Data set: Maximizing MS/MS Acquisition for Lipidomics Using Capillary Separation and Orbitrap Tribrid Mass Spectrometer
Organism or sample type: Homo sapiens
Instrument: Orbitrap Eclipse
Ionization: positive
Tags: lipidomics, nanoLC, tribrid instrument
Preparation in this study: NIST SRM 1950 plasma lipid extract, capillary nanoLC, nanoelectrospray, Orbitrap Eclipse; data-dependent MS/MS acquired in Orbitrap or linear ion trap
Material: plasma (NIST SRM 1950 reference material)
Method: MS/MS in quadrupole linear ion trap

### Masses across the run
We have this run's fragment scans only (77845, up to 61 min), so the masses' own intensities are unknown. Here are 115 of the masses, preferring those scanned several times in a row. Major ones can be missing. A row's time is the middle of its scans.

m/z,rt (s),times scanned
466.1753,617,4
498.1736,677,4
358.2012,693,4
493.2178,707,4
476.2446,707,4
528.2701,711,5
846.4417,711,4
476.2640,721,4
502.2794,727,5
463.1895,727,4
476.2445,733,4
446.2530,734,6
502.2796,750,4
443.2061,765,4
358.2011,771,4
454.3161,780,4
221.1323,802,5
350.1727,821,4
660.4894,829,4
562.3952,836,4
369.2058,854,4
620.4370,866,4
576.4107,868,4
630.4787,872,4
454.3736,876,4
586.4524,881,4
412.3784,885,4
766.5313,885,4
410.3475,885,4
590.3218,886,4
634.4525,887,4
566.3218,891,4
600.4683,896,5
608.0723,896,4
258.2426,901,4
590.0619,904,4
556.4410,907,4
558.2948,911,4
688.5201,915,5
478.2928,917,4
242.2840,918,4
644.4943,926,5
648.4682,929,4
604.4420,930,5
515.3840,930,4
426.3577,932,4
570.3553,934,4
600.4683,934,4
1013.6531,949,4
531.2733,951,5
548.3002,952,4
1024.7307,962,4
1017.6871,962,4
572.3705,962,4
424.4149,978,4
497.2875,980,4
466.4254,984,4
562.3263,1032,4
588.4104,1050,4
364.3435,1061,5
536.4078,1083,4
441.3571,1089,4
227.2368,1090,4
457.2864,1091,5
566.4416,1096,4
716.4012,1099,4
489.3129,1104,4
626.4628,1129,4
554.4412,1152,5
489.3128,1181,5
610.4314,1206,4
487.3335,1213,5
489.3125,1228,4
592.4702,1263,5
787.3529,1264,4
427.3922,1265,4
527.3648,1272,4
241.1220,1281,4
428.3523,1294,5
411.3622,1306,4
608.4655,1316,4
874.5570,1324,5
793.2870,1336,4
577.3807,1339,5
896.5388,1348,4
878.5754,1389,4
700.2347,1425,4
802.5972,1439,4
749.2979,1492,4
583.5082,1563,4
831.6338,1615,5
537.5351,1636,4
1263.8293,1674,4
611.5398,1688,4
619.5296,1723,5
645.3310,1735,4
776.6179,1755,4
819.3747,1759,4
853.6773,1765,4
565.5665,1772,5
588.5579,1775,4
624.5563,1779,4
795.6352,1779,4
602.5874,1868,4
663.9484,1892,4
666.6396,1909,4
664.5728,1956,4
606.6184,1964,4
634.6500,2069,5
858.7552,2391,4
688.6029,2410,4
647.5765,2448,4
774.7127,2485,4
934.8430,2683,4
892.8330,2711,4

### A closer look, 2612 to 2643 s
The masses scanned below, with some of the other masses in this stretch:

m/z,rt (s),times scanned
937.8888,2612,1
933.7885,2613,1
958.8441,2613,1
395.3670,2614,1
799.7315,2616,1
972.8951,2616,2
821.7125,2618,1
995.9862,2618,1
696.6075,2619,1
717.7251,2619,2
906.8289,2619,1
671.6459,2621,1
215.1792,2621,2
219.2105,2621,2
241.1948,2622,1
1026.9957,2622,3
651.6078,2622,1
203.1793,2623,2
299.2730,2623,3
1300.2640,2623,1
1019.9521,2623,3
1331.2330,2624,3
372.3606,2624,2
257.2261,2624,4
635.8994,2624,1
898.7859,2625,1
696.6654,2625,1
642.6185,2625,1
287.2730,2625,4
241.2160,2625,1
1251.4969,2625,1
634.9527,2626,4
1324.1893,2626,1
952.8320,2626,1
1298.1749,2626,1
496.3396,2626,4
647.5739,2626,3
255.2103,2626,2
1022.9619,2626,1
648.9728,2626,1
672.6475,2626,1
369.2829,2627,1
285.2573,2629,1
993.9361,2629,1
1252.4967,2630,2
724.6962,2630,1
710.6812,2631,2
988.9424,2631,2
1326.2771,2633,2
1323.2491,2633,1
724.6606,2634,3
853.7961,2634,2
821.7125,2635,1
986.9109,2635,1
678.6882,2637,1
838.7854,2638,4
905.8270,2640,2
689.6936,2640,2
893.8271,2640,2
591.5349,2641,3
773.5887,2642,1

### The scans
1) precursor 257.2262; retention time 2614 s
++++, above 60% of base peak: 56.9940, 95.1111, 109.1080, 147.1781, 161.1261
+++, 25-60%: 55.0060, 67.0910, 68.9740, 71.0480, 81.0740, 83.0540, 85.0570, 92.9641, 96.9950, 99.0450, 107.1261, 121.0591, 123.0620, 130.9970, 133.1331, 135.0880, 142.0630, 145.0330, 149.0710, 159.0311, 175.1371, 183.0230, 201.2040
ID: Ion formula C19H29+; adduct and structure open. This scan alone may not settle the call. Some main peaks are unassigned, so the spectrum may be mixed.

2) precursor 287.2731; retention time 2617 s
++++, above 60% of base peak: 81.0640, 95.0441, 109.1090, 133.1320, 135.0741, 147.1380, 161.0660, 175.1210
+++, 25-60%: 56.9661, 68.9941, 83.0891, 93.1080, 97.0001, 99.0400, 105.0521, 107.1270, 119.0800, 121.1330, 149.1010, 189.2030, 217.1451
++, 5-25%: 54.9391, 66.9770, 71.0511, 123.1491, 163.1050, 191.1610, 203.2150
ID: Ion formula C21H35+; adduct and structure open. This scan alone may not settle the call. Some main peaks are unassigned, so the spectrum may be mixed.

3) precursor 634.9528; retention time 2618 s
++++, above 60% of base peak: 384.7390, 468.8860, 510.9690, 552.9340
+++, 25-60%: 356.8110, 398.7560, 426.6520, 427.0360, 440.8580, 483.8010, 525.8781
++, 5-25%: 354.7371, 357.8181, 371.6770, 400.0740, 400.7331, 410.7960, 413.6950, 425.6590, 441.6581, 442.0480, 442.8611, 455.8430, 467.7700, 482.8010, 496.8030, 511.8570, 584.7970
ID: Reads as inorganic or metal-containing ion. Confidence 0.65.

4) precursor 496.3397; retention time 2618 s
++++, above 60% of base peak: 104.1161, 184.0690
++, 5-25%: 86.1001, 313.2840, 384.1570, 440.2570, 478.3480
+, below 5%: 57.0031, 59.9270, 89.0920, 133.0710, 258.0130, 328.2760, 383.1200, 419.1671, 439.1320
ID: Tentative composition C24H51NO7P+.

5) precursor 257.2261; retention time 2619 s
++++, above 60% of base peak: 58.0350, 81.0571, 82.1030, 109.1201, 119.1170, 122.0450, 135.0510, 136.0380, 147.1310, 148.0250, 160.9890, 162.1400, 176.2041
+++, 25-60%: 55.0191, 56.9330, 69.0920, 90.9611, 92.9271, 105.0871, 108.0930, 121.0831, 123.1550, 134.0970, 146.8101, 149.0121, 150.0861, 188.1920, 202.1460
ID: Ion formula C19H29+; adduct and structure open. This scan alone may not settle the call. Some main peaks are unassigned, so the spectrum may be mixed.

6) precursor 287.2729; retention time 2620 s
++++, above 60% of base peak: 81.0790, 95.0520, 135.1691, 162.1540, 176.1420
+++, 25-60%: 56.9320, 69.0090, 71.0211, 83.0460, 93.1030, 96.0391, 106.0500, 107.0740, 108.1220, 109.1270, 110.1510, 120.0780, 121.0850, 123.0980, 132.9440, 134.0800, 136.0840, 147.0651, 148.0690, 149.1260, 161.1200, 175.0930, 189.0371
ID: Ion formula C21H35+; adduct and structure open. This scan alone may not settle the call. Some main peaks are unassigned, so the spectrum may be mixed.

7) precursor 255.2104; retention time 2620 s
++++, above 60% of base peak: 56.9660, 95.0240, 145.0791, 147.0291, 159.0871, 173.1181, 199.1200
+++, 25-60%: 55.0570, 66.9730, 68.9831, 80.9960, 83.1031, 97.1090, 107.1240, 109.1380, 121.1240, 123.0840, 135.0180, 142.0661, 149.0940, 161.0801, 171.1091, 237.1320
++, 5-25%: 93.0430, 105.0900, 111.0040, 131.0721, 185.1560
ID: No confident formula. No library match.

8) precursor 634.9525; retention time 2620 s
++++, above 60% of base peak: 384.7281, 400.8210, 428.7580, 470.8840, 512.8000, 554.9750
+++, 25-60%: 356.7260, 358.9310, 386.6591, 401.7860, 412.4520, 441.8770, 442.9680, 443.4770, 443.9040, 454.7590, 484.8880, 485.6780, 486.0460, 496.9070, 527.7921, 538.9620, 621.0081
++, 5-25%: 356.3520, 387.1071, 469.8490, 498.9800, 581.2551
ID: Reads as inorganic or metal-containing ion. Confidence 0.65.

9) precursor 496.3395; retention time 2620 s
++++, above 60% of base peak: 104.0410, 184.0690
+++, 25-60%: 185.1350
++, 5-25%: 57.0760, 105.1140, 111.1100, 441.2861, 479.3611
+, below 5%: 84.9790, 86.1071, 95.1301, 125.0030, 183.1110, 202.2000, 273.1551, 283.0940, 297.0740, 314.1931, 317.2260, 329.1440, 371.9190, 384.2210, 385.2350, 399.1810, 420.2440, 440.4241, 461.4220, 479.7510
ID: Tentative composition C24H51NO7P+. Some main peaks are unassigned, so the spectrum may be mixed.

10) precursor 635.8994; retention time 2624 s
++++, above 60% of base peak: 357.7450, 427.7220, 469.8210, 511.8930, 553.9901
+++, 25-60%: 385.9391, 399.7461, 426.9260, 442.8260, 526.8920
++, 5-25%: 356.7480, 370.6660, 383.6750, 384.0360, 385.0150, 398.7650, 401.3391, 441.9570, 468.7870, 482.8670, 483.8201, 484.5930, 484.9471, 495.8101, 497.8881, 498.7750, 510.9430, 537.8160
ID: Reads as inorganic or metal-containing ion. Confidence 0.65.

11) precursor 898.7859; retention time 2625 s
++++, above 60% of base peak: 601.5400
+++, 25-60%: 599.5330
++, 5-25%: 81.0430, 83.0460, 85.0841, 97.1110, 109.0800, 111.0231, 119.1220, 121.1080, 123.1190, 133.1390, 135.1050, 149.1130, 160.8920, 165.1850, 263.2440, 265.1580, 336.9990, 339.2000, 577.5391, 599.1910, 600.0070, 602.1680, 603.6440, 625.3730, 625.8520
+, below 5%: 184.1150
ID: Tentative composition C57H104NO6+.

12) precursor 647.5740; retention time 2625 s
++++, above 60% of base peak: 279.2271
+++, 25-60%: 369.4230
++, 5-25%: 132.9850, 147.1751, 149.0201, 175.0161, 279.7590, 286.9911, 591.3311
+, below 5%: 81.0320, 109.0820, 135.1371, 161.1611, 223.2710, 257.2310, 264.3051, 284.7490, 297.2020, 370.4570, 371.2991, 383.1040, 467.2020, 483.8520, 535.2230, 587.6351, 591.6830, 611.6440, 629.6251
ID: Tentative composition C43H76NaO2+.

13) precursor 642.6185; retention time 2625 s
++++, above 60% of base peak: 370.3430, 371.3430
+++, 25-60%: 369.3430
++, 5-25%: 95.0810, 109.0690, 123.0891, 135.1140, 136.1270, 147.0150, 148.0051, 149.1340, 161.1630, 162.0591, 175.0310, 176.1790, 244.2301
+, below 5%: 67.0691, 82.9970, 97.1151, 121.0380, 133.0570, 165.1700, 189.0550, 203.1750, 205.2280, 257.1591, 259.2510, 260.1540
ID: Tentative composition C43H80NO2+. Some main peaks are unassigned, so the spectrum may be mixed.

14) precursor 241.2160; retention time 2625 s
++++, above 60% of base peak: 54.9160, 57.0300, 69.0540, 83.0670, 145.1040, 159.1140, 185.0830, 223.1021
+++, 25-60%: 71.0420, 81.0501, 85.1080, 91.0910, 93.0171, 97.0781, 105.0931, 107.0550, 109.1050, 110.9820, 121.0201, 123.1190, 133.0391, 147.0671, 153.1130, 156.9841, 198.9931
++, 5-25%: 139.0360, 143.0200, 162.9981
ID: No confident formula. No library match.

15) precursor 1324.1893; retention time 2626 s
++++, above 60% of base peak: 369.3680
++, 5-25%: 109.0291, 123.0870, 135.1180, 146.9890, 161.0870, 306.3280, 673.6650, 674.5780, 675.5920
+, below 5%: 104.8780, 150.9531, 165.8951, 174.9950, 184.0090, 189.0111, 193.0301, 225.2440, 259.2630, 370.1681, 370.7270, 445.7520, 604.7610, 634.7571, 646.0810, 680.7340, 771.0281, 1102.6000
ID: Tentative composition C90H156NaO4+. Another ion of the same compound would help confirm this. Some main peaks are unassigned, so the spectrum may be mixed.

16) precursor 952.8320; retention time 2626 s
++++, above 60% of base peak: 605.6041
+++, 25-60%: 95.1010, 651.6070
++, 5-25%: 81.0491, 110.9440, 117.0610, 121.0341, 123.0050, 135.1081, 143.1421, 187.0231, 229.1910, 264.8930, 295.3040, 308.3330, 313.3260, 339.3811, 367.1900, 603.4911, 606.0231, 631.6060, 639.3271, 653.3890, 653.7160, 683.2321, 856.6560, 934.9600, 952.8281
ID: Tentative composition C61H110NO6+.

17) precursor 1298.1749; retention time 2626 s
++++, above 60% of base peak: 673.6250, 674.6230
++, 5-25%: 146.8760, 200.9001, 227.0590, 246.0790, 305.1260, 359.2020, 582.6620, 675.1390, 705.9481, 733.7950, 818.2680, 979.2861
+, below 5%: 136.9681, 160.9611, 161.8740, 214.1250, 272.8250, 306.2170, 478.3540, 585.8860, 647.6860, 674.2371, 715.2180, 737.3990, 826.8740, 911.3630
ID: Tentative composition C90H153O4+. Another ion of the same compound would help confirm this. Some main peaks are unassigned, so the spectrum may be mixed.

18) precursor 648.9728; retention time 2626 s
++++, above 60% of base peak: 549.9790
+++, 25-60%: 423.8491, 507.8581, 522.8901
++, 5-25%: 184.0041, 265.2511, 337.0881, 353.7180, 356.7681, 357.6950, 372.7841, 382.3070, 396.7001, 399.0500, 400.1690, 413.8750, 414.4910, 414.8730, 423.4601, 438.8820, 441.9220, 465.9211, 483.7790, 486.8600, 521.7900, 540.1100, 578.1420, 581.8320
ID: Reads as inorganic or metal-containing ion. Confidence 0.65.

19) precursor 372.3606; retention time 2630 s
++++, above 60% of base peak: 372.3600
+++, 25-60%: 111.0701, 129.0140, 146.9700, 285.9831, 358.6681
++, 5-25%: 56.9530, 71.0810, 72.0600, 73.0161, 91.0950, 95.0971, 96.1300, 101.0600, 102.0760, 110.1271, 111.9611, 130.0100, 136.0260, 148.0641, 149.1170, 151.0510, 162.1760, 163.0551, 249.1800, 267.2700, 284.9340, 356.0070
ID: No confident formula. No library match.

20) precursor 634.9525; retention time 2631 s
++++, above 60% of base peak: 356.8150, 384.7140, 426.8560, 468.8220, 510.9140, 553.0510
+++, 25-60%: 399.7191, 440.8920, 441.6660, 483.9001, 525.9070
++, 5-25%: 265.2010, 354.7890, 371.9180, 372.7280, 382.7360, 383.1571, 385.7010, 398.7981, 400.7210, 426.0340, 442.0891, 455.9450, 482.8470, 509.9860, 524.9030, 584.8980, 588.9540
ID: Reads as inorganic or metal-containing ion. Confidence 0.65.

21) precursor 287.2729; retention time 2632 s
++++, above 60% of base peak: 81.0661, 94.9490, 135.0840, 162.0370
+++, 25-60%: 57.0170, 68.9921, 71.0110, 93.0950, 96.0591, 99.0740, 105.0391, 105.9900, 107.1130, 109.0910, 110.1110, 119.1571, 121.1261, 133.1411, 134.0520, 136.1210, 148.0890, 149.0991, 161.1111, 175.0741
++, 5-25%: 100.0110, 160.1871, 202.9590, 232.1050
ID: Tentative composition C21H35+. This scan alone may not settle the call. Some main peaks are unassigned, so the spectrum may be mixed.

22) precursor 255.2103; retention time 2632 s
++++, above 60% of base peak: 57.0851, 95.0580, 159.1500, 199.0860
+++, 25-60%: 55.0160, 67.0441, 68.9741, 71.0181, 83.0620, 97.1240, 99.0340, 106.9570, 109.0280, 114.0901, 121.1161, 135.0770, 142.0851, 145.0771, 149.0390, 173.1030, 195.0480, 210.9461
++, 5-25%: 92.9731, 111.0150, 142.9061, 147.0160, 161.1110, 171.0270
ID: No confident formula. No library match.

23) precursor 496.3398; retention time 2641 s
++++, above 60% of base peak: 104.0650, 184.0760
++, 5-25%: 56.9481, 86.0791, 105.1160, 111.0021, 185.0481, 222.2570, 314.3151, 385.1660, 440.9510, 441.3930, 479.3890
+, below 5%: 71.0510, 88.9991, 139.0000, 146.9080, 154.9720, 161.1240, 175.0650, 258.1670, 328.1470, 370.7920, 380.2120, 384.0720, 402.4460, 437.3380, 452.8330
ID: Tentative composition C24H51NO7P+.

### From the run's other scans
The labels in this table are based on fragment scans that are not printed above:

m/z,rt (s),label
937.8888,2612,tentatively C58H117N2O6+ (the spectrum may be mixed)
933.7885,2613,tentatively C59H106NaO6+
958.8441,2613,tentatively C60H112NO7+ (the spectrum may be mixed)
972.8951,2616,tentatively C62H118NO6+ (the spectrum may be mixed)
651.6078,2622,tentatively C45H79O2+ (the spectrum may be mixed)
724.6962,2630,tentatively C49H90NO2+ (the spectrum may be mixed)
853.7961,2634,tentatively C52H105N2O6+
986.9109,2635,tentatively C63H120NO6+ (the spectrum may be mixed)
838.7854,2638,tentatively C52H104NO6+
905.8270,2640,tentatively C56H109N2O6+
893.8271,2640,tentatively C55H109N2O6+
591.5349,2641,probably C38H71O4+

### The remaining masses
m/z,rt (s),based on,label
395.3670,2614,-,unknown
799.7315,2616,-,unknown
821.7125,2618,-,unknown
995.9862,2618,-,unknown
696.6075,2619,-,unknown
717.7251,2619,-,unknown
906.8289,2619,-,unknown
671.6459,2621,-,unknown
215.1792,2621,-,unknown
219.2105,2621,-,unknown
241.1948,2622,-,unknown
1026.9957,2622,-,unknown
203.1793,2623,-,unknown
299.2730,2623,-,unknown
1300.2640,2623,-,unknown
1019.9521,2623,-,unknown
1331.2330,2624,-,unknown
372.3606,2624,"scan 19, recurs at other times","unknown (perhaps background, or a peak's tail)"
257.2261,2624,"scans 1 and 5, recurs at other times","probably C19H29+ (the spectrum may be mixed) (perhaps background, or a peak's tail)"
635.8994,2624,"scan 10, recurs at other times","probably an inorganic or metal-containing ion (perhaps background, or a peak's tail)"
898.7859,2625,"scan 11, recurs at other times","tentatively C57H104NO6+ (perhaps background, or a peak's tail)"
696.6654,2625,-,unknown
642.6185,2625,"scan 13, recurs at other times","tentatively C43H80NO2+ (the spectrum may be mixed) (perhaps background, or a peak's tail)"
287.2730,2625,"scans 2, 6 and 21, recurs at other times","probably C21H35+ (the spectrum may be mixed) (perhaps background, or a peak's tail)"
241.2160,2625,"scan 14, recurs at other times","unknown (perhaps background, or a peak's tail)"
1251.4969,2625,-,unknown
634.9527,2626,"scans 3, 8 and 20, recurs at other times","probably an inorganic or metal-containing ion (perhaps background, or a peak's tail)"
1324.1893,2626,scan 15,tentatively C90H156NaO4+ (the spectrum may be mixed)
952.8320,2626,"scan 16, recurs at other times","tentatively C61H110NO6+ (perhaps background, or a peak's tail)"
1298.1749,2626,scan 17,tentatively C90H153O4+ (the spectrum may be mixed)
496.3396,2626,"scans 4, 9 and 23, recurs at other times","tentatively C24H51NO7P+ (perhaps background, or a peak's tail)"
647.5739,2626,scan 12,tentatively C43H76NaO2+
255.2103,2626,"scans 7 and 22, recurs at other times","unknown (perhaps background, or a peak's tail)"
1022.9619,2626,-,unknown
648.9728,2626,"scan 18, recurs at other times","probably an inorganic or metal-containing ion (perhaps background, or a peak's tail)"
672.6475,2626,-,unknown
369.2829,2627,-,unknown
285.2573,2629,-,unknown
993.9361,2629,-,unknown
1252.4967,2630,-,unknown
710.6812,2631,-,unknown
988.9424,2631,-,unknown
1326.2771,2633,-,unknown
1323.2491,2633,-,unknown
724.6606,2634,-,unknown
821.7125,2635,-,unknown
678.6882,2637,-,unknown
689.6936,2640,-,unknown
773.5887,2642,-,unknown